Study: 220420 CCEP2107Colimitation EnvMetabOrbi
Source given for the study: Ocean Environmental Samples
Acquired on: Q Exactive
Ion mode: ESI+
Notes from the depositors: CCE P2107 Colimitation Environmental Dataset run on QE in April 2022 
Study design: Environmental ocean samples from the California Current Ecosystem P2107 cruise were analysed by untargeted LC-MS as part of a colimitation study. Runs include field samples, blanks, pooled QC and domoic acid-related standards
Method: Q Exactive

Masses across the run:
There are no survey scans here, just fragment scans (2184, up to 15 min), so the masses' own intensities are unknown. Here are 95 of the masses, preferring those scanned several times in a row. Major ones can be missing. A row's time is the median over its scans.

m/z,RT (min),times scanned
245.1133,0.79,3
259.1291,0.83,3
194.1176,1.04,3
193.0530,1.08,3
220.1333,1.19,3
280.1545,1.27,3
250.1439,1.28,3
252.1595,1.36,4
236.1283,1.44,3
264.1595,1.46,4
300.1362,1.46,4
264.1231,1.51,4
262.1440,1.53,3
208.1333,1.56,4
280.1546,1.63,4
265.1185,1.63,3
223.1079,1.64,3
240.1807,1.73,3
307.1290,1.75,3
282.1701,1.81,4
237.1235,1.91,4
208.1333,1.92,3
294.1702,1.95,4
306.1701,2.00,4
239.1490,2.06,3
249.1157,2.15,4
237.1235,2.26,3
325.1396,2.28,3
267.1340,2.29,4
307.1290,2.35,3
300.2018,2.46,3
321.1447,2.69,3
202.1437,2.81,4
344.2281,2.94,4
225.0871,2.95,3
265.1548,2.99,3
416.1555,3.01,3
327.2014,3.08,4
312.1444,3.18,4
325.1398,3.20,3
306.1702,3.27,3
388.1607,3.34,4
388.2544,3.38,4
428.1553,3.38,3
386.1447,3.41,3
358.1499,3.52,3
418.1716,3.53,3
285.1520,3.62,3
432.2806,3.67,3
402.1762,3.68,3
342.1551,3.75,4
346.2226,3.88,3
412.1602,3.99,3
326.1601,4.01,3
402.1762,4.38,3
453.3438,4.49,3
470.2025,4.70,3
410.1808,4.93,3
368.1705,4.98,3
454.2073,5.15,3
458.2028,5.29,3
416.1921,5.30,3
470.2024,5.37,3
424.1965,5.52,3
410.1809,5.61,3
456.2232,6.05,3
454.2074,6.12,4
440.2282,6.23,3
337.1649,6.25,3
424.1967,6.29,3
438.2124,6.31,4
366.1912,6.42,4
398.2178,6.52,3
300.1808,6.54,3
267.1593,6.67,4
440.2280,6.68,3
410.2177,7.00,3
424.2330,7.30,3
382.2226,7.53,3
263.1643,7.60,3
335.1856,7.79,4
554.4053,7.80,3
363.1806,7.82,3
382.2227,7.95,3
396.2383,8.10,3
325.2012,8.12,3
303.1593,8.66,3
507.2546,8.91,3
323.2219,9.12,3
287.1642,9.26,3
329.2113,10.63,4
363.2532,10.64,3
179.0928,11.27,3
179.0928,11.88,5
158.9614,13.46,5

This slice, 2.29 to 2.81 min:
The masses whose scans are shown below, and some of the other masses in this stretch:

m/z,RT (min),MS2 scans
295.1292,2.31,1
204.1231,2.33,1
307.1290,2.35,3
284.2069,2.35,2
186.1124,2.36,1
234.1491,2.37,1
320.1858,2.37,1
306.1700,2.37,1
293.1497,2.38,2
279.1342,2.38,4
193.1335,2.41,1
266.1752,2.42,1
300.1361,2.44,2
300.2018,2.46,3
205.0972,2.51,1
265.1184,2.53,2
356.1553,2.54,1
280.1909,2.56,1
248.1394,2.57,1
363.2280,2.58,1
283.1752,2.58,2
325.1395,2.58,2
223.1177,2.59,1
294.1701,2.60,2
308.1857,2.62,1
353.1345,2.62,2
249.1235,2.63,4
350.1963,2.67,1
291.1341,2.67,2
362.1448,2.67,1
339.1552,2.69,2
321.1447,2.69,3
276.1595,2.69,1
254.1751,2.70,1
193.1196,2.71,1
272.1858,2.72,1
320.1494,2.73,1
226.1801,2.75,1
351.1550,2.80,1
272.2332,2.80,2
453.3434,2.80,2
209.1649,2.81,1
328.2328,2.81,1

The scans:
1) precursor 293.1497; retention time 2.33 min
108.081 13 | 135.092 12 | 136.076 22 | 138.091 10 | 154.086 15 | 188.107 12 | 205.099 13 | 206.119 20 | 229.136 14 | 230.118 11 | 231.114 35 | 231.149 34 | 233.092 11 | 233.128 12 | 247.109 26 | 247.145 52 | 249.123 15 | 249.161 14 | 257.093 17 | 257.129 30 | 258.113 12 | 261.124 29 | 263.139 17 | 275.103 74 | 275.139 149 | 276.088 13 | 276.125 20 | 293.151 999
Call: Composition C15H21N2O4+; not identified further.
Peak formulas, by exact mass: 108.081: C7H10N+; 135.092: C8H11N2+; 136.076: C8H10NO+; 138.091: C8H12NO+; 154.086: C8H12NO2+; 188.107: C12H14NO+; 230.118: C14H16NO2+ (loss of CH5NO2); 231.149: C14H19N2O+ (loss of CH2O3); 233.092: C12H13N2O3+ (loss of C3H8O); 233.128: C13H17N2O2+ (loss of C2H4O2); 247.109: C13H15N2O3+ (loss of C2H6O); 247.145: C14H19N2O2+ (loss of CH2O2); 249.123: C13H17N2O3+ (loss of C2H4O); 249.161: C14H21N2O2+ (loss of CO2); 257.129: C15H17N2O2+ (loss of 2 H2O); 258.113: C15H16NO3+ (loss of H2O + NH3); 261.124: C14H17N2O3+ (loss of CH4O); 263.139: C14H19N2O3+ (loss of CH2O); 275.139: C15H19N2O3+ (loss of H2O); 293.151: C15H21N2O4+ (precursor)

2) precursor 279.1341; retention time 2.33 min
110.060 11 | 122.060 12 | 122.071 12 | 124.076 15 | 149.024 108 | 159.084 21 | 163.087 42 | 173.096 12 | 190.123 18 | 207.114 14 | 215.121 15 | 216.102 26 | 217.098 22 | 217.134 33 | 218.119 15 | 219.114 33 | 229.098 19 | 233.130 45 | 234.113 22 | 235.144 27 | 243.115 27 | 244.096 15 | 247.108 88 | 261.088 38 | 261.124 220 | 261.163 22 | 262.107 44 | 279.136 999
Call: Composition C14H19N2O4+; not identified further.
Peak formulas, by exact mass: 110.060: C6H8NO+; 122.060: C7H8NO+; 124.076: C7H10NO+; 149.024: C8H5O3+; 163.087: C9H11N2O+; 173.096: C12H13O+; 190.123: C12H16NO+ (loss of C2H3NO3); 207.114: C11H15N2O2+ (loss of C3H4O2); 216.102: C13H14NO2+ (loss of CH5NO2); 217.098: C12H13N2O2+ (loss of C2H6O2); 217.134: C13H17N2O+ (loss of CH2O3); 229.098: C13H13N2O2+; 234.113: C13H16NO3+ (loss of CH3NO); 235.144: C13H19N2O2+ (loss of CO2); 244.096: C14H14NO3+ (loss of H2O + NH3); 247.108: C13H15N2O3+ (loss of CH4O); 261.124: C14H17N2O3+ (loss of H2O); 262.107: C14H16NO4+ (loss of NH3); 279.136: C14H19N2O4+ (precursor)

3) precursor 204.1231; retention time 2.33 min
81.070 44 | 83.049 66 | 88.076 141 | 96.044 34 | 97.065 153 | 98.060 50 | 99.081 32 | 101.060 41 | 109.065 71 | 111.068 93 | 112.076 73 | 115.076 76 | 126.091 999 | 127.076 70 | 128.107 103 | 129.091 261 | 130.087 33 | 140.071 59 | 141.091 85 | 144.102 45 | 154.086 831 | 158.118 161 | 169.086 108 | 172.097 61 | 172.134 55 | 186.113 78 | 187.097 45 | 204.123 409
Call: Composition C9H18NO4+; not identified further.
Peak formulas, by exact mass: 81.070: C6H9+; 83.049: C5H7O+; 97.065: C6H9O+; 101.060: C5H9O2+; 109.065: C7H9O+; 115.076: C6H11O2+ (loss of C3H7NO2); 127.076: C7H11O2+ (loss of C2H7NO2); 129.091: C7H13O2+ (loss of C2H5NO2); 141.091: C8H13O2+ (loss of CH5NO2); 154.086: C8H12NO2+; 158.118: C8H16NO2+ (loss of CH2O2); 169.086: C9H13O3+ (loss of H2O + NH3); 172.097: C8H14NO3+ (loss of CH4O); 186.113: C9H16NO3+ (loss of H2O); 187.097: C9H15O4+ (loss of NH3); 204.123: C9H18NO4+ (precursor)

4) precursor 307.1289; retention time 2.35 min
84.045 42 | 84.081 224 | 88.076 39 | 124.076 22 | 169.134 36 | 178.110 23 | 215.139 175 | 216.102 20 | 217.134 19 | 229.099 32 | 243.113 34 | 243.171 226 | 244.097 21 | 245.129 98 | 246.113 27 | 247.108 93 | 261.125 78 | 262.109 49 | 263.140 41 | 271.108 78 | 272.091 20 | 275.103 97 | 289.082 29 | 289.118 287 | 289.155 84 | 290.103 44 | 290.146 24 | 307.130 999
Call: Ion formula probably C15H19N2O5+.
Peak formulas, by exact mass: 84.045: C4H6NO+; 84.081: C5H10N+; 88.076: C4H10NO+; 124.076: C7H10NO+; 216.102: C13H14NO2+ (loss of C2H5NO3); 217.134: C13H17N2O+ (loss of C2H2O4); 243.113: C14H15N2O2+ (loss of CH2O2 + H2O); 244.097: C14H14NO3+ (loss of CH5NO2); 245.129: C14H17N2O2+ (loss of CH2O3); 246.113: C14H16NO3+ (loss of CH3NO2); 247.108: C13H15N2O3+ (loss of C2H4O2); 263.140: C14H19N2O3+ (loss of CO2); 271.108: C15H15N2O3+ (loss of 2 H2O); 275.103: C14H15N2O4+ (loss of CH4O); 289.118: C15H17N2O4+ (loss of H2O); 290.103: C15H16NO5+ (loss of NH3); 307.130: C15H19N2O5+ (precursor)

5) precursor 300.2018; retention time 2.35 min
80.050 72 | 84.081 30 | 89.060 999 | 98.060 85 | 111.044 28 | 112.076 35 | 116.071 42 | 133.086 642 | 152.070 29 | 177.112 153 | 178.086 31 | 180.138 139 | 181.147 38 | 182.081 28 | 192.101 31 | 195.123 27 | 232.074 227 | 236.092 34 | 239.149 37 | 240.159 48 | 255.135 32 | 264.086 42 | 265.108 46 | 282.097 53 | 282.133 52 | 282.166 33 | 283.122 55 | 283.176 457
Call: [M+NH4]+ of C12H26O7: Hexaethylene glycol, OCCOCCOCCOCCOCCOCCO.
Candidates for C12H26O7 [M+NH4]+, with the chance of each: Hexaethylene glycol, OCCOCCOCCOCCOCCOCCO, p=0.91; not listed, p=0.09
Peak formulas, by exact mass: 89.060: C4H9O2+ from *CCOCCO; 180.138: C11H18NO+; 283.176: C12H27O7+ (loss of NH3)

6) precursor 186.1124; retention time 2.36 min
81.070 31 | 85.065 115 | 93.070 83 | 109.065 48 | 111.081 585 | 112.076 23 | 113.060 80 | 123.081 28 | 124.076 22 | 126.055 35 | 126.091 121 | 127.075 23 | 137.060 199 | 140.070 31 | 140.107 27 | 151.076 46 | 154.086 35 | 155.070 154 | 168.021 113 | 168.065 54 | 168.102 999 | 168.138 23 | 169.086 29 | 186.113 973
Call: Composition C9H16NO3+; not identified further.
Peak formulas, by exact mass: 85.065: C5H9O+; 93.070: C7H9+ (loss of C2H7NO3); 109.065: C7H9O+ (loss of C2H7NO2); 111.081: C7H11O+ (loss of C2H5NO2); 113.060: C6H9O2+ (loss of C3H7NO); 126.091: C7H12NO+ (loss of C2H4O2); 137.060: C8H9O2+; 151.076: C9H11O2+ (loss of H2O + NH3); 155.070: C8H11O3+ (loss of CH5N); 168.102: C9H14NO2+ (loss of H2O); 186.113: C9H16NO3+ (precursor)

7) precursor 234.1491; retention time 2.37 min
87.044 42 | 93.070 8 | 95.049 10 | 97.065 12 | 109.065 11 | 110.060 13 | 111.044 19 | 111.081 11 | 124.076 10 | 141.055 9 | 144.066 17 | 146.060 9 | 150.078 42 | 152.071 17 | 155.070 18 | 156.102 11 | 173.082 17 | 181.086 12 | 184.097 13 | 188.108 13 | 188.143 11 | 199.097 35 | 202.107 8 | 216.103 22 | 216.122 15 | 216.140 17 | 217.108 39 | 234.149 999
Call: Ion formula probably C14H20NO2+.
Peak formulas, by exact mass: 87.044: C4H7O2+; 93.070: C7H9+; 95.049: C6H7O+; 97.065: C6H9O+; 109.065: C7H9O+; 110.060: C6H8NO+; 111.044: C6H7O2+; 111.081: C7H11O+; 124.076: C7H10NO+; 146.060: C9H8NO+ (loss of C5H12O); 152.071: C8H10NO2+ (loss of C6H10); 156.102: C8H14NO2+ (loss of C6H6); 188.108: C12H14NO+ (loss of C2H6O); 188.143: C13H18N+ (loss of CH2O2); 234.149: C14H20NO2+ (precursor)

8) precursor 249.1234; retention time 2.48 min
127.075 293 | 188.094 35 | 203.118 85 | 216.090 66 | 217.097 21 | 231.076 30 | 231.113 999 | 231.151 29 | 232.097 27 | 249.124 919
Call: Composition C13H17N2O3+; not identified further.
Peak formulas, by exact mass: 127.075: C7H11O2+; 203.118: C12H15N2O+ (loss of CH2O2); 231.113: C13H15N2O2+ (loss of H2O); 249.124: C13H17N2O3+ (precursor)

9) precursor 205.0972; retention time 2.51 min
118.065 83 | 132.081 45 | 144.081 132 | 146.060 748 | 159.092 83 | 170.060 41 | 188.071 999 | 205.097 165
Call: Tryptophan, C11H12N2O2, [M+H]+, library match (level 2). SMILES NC(Cc1c[nH]c2ccccc12)C(=O)O Could also be O=C(O)CNCc1c[nH]c2ccccc12.
Peak formulas, by exact mass: 118.065: C8H8N+ (loss of C3H5NO2); 132.081: C9H10N+ (loss of C2H3NO2); 144.081: C10H10N+ (loss of CH3NO2); 146.060: C9H8NO+ (loss of C2H5NO); 159.092: C10H11N2+ (loss of CH2O2); 170.060: C11H8NO+ (loss of H2O + NH3); 188.071: C11H10NO2+ (loss of NH3); 205.097: C11H13N2O2+ (precursor)

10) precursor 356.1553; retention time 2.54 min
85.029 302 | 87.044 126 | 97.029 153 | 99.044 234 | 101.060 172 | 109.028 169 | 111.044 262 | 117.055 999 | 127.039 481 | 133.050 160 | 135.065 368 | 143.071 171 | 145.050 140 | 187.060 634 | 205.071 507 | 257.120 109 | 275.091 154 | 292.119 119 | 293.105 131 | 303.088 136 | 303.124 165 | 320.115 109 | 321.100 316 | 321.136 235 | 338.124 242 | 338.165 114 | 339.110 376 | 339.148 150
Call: C13H26NO10+; most likely C13H22O10 as [M+NH4]+. No structure assigned.
Peak formulas, by exact mass: 85.029: C4H5O2+; 87.044: C4H7O2+; 97.029: C5H5O2+; 99.044: C5H7O2+; 101.060: C5H9O2+; 109.028: C6H5O2+; 111.044: C6H7O2+; 117.055: C5H9O3+; 127.039: C6H7O3+; 133.050: C5H9O4+; 135.065: C5H11O4+; 143.071: C7H11O3+; 145.050: C6H9O4+; 187.060: C8H11O5+; 205.071: C8H13O6+

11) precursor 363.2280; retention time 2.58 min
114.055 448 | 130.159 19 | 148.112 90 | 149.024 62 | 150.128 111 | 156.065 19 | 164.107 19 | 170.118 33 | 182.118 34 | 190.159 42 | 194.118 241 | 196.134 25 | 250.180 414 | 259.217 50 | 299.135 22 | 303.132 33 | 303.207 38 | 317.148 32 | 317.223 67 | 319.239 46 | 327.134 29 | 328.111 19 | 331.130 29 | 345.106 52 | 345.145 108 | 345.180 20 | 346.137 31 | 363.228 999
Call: C20H31N2O4+; most likely C20H30N2O4 as [M+H]+. No structure assigned.
Peak formulas, by exact mass: 114.055: C5H8NO2+; 130.159: C8H20N+; 148.112: C10H14N+; 149.024: C8H5O3+; 150.128: C10H16N+; 156.065: C7H10NO3+; 164.107: C10H14NO+; 170.118: C9H16NO2+; 182.118: C10H16NO2+; 190.159: C13H20N+; 194.118: C11H16NO2+; 196.134: C11H18NO2+; 250.180: C15H24NO2+; 259.217: C17H27N2+; 303.207: C18H27N2O2+ (loss of C2H4O2); 317.223: C19H29N2O2+ (loss of CH2O2); 319.239: C19H31N2O2+ (loss of CO2); 363.228: C20H31N2O4+ (precursor)

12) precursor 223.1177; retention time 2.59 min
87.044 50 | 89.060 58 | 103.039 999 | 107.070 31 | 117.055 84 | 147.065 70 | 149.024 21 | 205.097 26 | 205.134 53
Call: C9H19O6+; most likely C9H18O6 as [M+H]+. No structure assigned.
Peak formulas, by exact mass: 87.044: C4H7O2+; 89.060: C4H9O2+; 103.039: C4H7O3+; 117.055: C5H9O3+; 147.065: C6H11O4+ (loss of C3H8O2)

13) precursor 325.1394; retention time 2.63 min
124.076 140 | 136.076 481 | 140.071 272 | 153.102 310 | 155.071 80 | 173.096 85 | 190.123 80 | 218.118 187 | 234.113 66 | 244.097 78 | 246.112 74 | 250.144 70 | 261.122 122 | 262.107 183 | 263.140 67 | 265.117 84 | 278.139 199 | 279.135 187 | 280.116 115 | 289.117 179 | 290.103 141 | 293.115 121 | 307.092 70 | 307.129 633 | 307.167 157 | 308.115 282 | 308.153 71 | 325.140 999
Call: Composition C15H21N2O6+; not identified further.
Peak formulas, by exact mass: 124.076: C7H10NO+; 136.076: C8H10NO+; 140.071: C7H10NO2+; 153.102: C8H13N2O+; 155.071: C8H11O3+; 173.096: C12H13O+; 190.123: C12H16NO+; 218.118: C13H16NO2+; 234.113: C13H16NO3+ (loss of C2H5NO3); 244.097: C14H14NO3+; 246.112: C14H16NO3+ (loss of CH5NO3); 250.144: C14H20NO3+ (loss of CHNO3); 262.107: C14H16NO4+ (loss of CH5NO2); 263.140: C14H19N2O3+ (loss of CH2O3); 279.135: C14H19N2O4+ (loss of CH2O2); 290.103: C15H16NO5+ (loss of H2O + NH3); 307.129: C15H19N2O5+ (loss of H2O); 325.140: C15H21N2O6+ (precursor)

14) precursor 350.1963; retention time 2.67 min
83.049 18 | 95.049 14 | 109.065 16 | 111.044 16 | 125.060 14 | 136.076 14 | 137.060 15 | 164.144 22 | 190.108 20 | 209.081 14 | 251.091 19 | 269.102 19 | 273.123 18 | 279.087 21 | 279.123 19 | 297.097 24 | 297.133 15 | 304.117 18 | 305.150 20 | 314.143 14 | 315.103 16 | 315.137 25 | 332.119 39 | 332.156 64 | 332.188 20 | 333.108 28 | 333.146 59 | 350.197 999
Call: Fragments with one fitting formula: 164.144 C11H18N+, 137.060 C8H9O2+, 136.076 C8H10NO+, 125.060 C7H9O2+, 111.044 C6H7O2+, 109.065 C7H9O+, 95.049 C6H7O+, 83.049 C5H7O+. Commonly read as 136.076 (tyrosine immonium), though other structures fit.

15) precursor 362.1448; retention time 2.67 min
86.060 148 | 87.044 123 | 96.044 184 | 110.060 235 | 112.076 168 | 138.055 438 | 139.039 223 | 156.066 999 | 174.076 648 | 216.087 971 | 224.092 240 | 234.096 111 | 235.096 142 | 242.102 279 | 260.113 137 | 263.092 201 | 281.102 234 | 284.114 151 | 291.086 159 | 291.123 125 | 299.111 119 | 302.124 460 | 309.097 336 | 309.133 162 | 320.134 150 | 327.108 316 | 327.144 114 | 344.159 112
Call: Composition C15H24NO9+; not identified further.
Peak formulas, by exact mass: 86.060: C4H8NO+; 87.044: C4H7O2+; 96.044: C5H6NO+; 110.060: C6H8NO+; 112.076: C6H10NO+; 138.055: C7H8NO2+; 139.039: C7H7O3+; 156.066: C7H10NO3+; 174.076: C7H12NO4+; 216.087: C9H14NO5+; 224.092: C11H14NO4+; 234.096: C9H16NO6+; 235.096: C13H15O4+; 242.102: C11H16NO5+; 260.113: C11H18NO6+; 263.092: C14H15O5+; 281.102: C14H17O6+; 284.114: C13H18NO6+ (loss of C2H6O3); 291.086: C15H15O6+; 302.124: C13H20NO7+ (loss of C2H4O2); 309.097: C15H17O7+ (loss of 2 H2O + NH3); 320.134: C13H22NO8+ (loss of C2H2O); 327.108: C15H19O8+ (loss of H2O + NH3)

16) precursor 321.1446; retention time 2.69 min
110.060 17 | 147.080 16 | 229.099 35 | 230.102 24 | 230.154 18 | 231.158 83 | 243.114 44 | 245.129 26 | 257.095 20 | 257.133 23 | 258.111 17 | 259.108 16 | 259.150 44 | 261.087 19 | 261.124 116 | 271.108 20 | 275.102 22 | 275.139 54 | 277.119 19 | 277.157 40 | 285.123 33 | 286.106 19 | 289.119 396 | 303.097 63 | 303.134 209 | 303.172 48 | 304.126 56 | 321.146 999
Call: Composition C16H21N2O5+; not identified further.
Peak formulas, by exact mass: 110.060: C6H8NO+; 147.080: C10H11O+; 230.102: C10H16NO5+ (loss of C6H5N); 230.154: C15H20NO+ (loss of CHNO4); 245.129: C14H17N2O2+ (loss of C2H4O3); 259.108: C14H15N2O3+ (loss of C2H6O2); 261.087: C13H13N2O4+ (loss of C3H8O); 261.124: C14H17N2O3+ (loss of C2H4O2); 271.108: C15H15N2O3+; 275.102: C14H15N2O4+ (loss of C2H6O); 275.139: C15H19N2O3+ (loss of CH2O2); 277.119: C14H17N2O4+ (loss of C2H4O); 285.123: C16H17N2O3+ (loss of 2 H2O); 289.119: C15H17N2O4+ (loss of CH4O); 303.134: C16H19N2O4+ (loss of H2O); 321.146: C16H21N2O5+ (precursor)

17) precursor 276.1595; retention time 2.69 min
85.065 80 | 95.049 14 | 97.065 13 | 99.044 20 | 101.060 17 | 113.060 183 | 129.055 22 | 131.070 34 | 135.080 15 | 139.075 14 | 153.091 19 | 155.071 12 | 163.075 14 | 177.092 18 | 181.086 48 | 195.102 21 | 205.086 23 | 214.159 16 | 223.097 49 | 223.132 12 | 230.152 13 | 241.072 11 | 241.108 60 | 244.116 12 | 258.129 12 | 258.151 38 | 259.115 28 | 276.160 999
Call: Composition C16H22NO3+; not identified further.
Peak formulas, by exact mass: 85.065: C5H9O+; 95.049: C6H7O+; 97.065: C6H9O+; 99.044: C5H7O2+; 101.060: C5H9O2+; 113.060: C6H9O2+; 129.055: C6H9O3+; 131.070: C6H11O3+; 135.080: C9H11O+; 139.075: C8H11O2+; 153.091: C9H13O2+; 155.071: C8H11O3+; 163.075: C10H11O2+; 177.092: C11H13O2+ (loss of C5H9NO); 181.086: C10H13O3+ (loss of C6H9N); 195.102: C11H15O3+ (loss of C5H7N); 205.086: C12H13O3+ (loss of C4H9N); 214.159: C15H20N+ (loss of CH2O3); 276.160: C16H22NO3+ (precursor)

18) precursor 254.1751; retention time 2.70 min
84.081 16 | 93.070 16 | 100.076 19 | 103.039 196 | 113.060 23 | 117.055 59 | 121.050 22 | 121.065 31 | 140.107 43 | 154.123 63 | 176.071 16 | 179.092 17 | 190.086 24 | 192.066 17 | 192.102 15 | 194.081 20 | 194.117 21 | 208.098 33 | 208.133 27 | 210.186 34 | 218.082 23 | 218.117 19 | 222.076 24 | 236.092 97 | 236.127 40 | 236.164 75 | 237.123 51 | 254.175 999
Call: Composition C14H24NO3+; not identified further.
Peak formulas, by exact mass: 84.081: C5H10N+; 93.070: C7H9+; 100.076: C5H10NO+; 103.039: C4H7O3+; 113.060: C6H9O2+; 117.055: C5H9O3+; 121.065: C8H9O+; 140.107: C8H14NO+; 154.123: C9H16NO+; 192.102: C11H14NO2+; 194.117: C11H16NO2+ (loss of C3H8O); 208.133: C12H18NO2+ (loss of C2H6O); 210.186: C13H24NO+ (loss of CO2); 236.164: C14H22NO2+ (loss of H2O); 254.175: C14H24NO3+ (precursor)

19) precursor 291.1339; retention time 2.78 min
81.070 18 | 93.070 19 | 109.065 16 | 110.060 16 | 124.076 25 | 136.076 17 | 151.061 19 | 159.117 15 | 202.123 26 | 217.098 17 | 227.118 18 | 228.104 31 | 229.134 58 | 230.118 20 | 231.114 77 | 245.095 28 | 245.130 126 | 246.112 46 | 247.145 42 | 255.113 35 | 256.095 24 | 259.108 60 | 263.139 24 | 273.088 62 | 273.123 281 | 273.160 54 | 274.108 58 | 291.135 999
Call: Composition C15H19N2O4+; not identified further.
Peak formulas, by exact mass: 81.070: C6H9+; 93.070: C7H9+; 109.065: C7H9O+; 110.060: C6H8NO+; 124.076: C7H10NO+; 136.076: C8H10NO+; 159.117: C12H15+; 202.123: C13H16NO+ (loss of C2H3NO3); 217.098: C12H13N2O2+ (loss of C3H6O2); 227.118: C14H15N2O+ (loss of CH2O2 + H2O); 229.134: C14H17N2O+ (loss of CH2O3); 230.118: C14H16NO2+ (loss of CH3NO2); 231.114: C13H15N2O2+ (loss of C2H4O2); 245.130: C14H17N2O2+ (loss of CH2O2); 246.112: C14H16NO3+ (loss of CH3NO); 247.145: C14H19N2O2+ (loss of CO2); 255.113: C15H15N2O2+ (loss of 2 H2O); 259.108: C14H15N2O3+ (loss of CH4O); 263.139: C14H19N2O3+ (loss of CO); 273.123: C15H17N2O3+ (loss of H2O); 274.108: C15H16NO4+ (loss of NH3); 291.135: C15H19N2O4+ (precursor)

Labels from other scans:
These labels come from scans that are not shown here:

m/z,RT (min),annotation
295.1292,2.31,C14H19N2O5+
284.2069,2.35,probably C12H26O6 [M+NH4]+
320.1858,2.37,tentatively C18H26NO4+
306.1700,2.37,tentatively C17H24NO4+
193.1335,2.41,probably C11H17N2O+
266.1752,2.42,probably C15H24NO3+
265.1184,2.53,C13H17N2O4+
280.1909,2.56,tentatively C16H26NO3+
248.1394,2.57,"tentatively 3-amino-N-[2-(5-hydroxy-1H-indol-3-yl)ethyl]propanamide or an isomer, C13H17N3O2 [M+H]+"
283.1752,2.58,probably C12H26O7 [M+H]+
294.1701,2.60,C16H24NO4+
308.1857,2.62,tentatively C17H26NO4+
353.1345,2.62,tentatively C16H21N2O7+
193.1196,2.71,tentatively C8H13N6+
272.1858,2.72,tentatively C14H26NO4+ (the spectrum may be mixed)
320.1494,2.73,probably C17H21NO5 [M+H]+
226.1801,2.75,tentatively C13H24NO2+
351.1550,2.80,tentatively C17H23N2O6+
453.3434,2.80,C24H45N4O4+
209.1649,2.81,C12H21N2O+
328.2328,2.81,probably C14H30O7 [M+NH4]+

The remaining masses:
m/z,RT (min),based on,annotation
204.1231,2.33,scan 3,C9H18NO4+
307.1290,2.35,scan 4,tentatively C15H19N2O5+
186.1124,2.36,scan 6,C9H16NO3+
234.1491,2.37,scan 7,tentatively C14H20NO2+
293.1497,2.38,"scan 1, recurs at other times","C15H21N2O4+ (perhaps background, or a peak's tail)"
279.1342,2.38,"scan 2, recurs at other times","C14H19N2O4+ (perhaps background, or a peak's tail)"
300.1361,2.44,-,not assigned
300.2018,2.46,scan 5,"Hexaethylene glycol, C12H26O7 [M+NH4]+, usually a lab contaminant"
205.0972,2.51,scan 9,"putatively Tryptophan or an isomer, C11H12N2O2 [M+H]+"
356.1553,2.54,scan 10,probably C13H22O10 [M+NH4]+
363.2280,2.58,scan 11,probably C20H30N2O4 [M+H]+
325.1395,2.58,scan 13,C15H21N2O6+
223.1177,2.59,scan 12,probably C9H18O6 [M+H]+
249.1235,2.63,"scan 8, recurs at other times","C13H17N2O3+ (perhaps background, or a peak's tail)"
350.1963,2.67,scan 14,not assigned
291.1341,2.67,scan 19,C15H19N2O4+
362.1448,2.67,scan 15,C15H24NO9+
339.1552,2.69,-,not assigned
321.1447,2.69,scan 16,C16H21N2O5+
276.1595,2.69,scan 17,C16H22NO3+
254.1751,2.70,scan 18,C14H24NO3+
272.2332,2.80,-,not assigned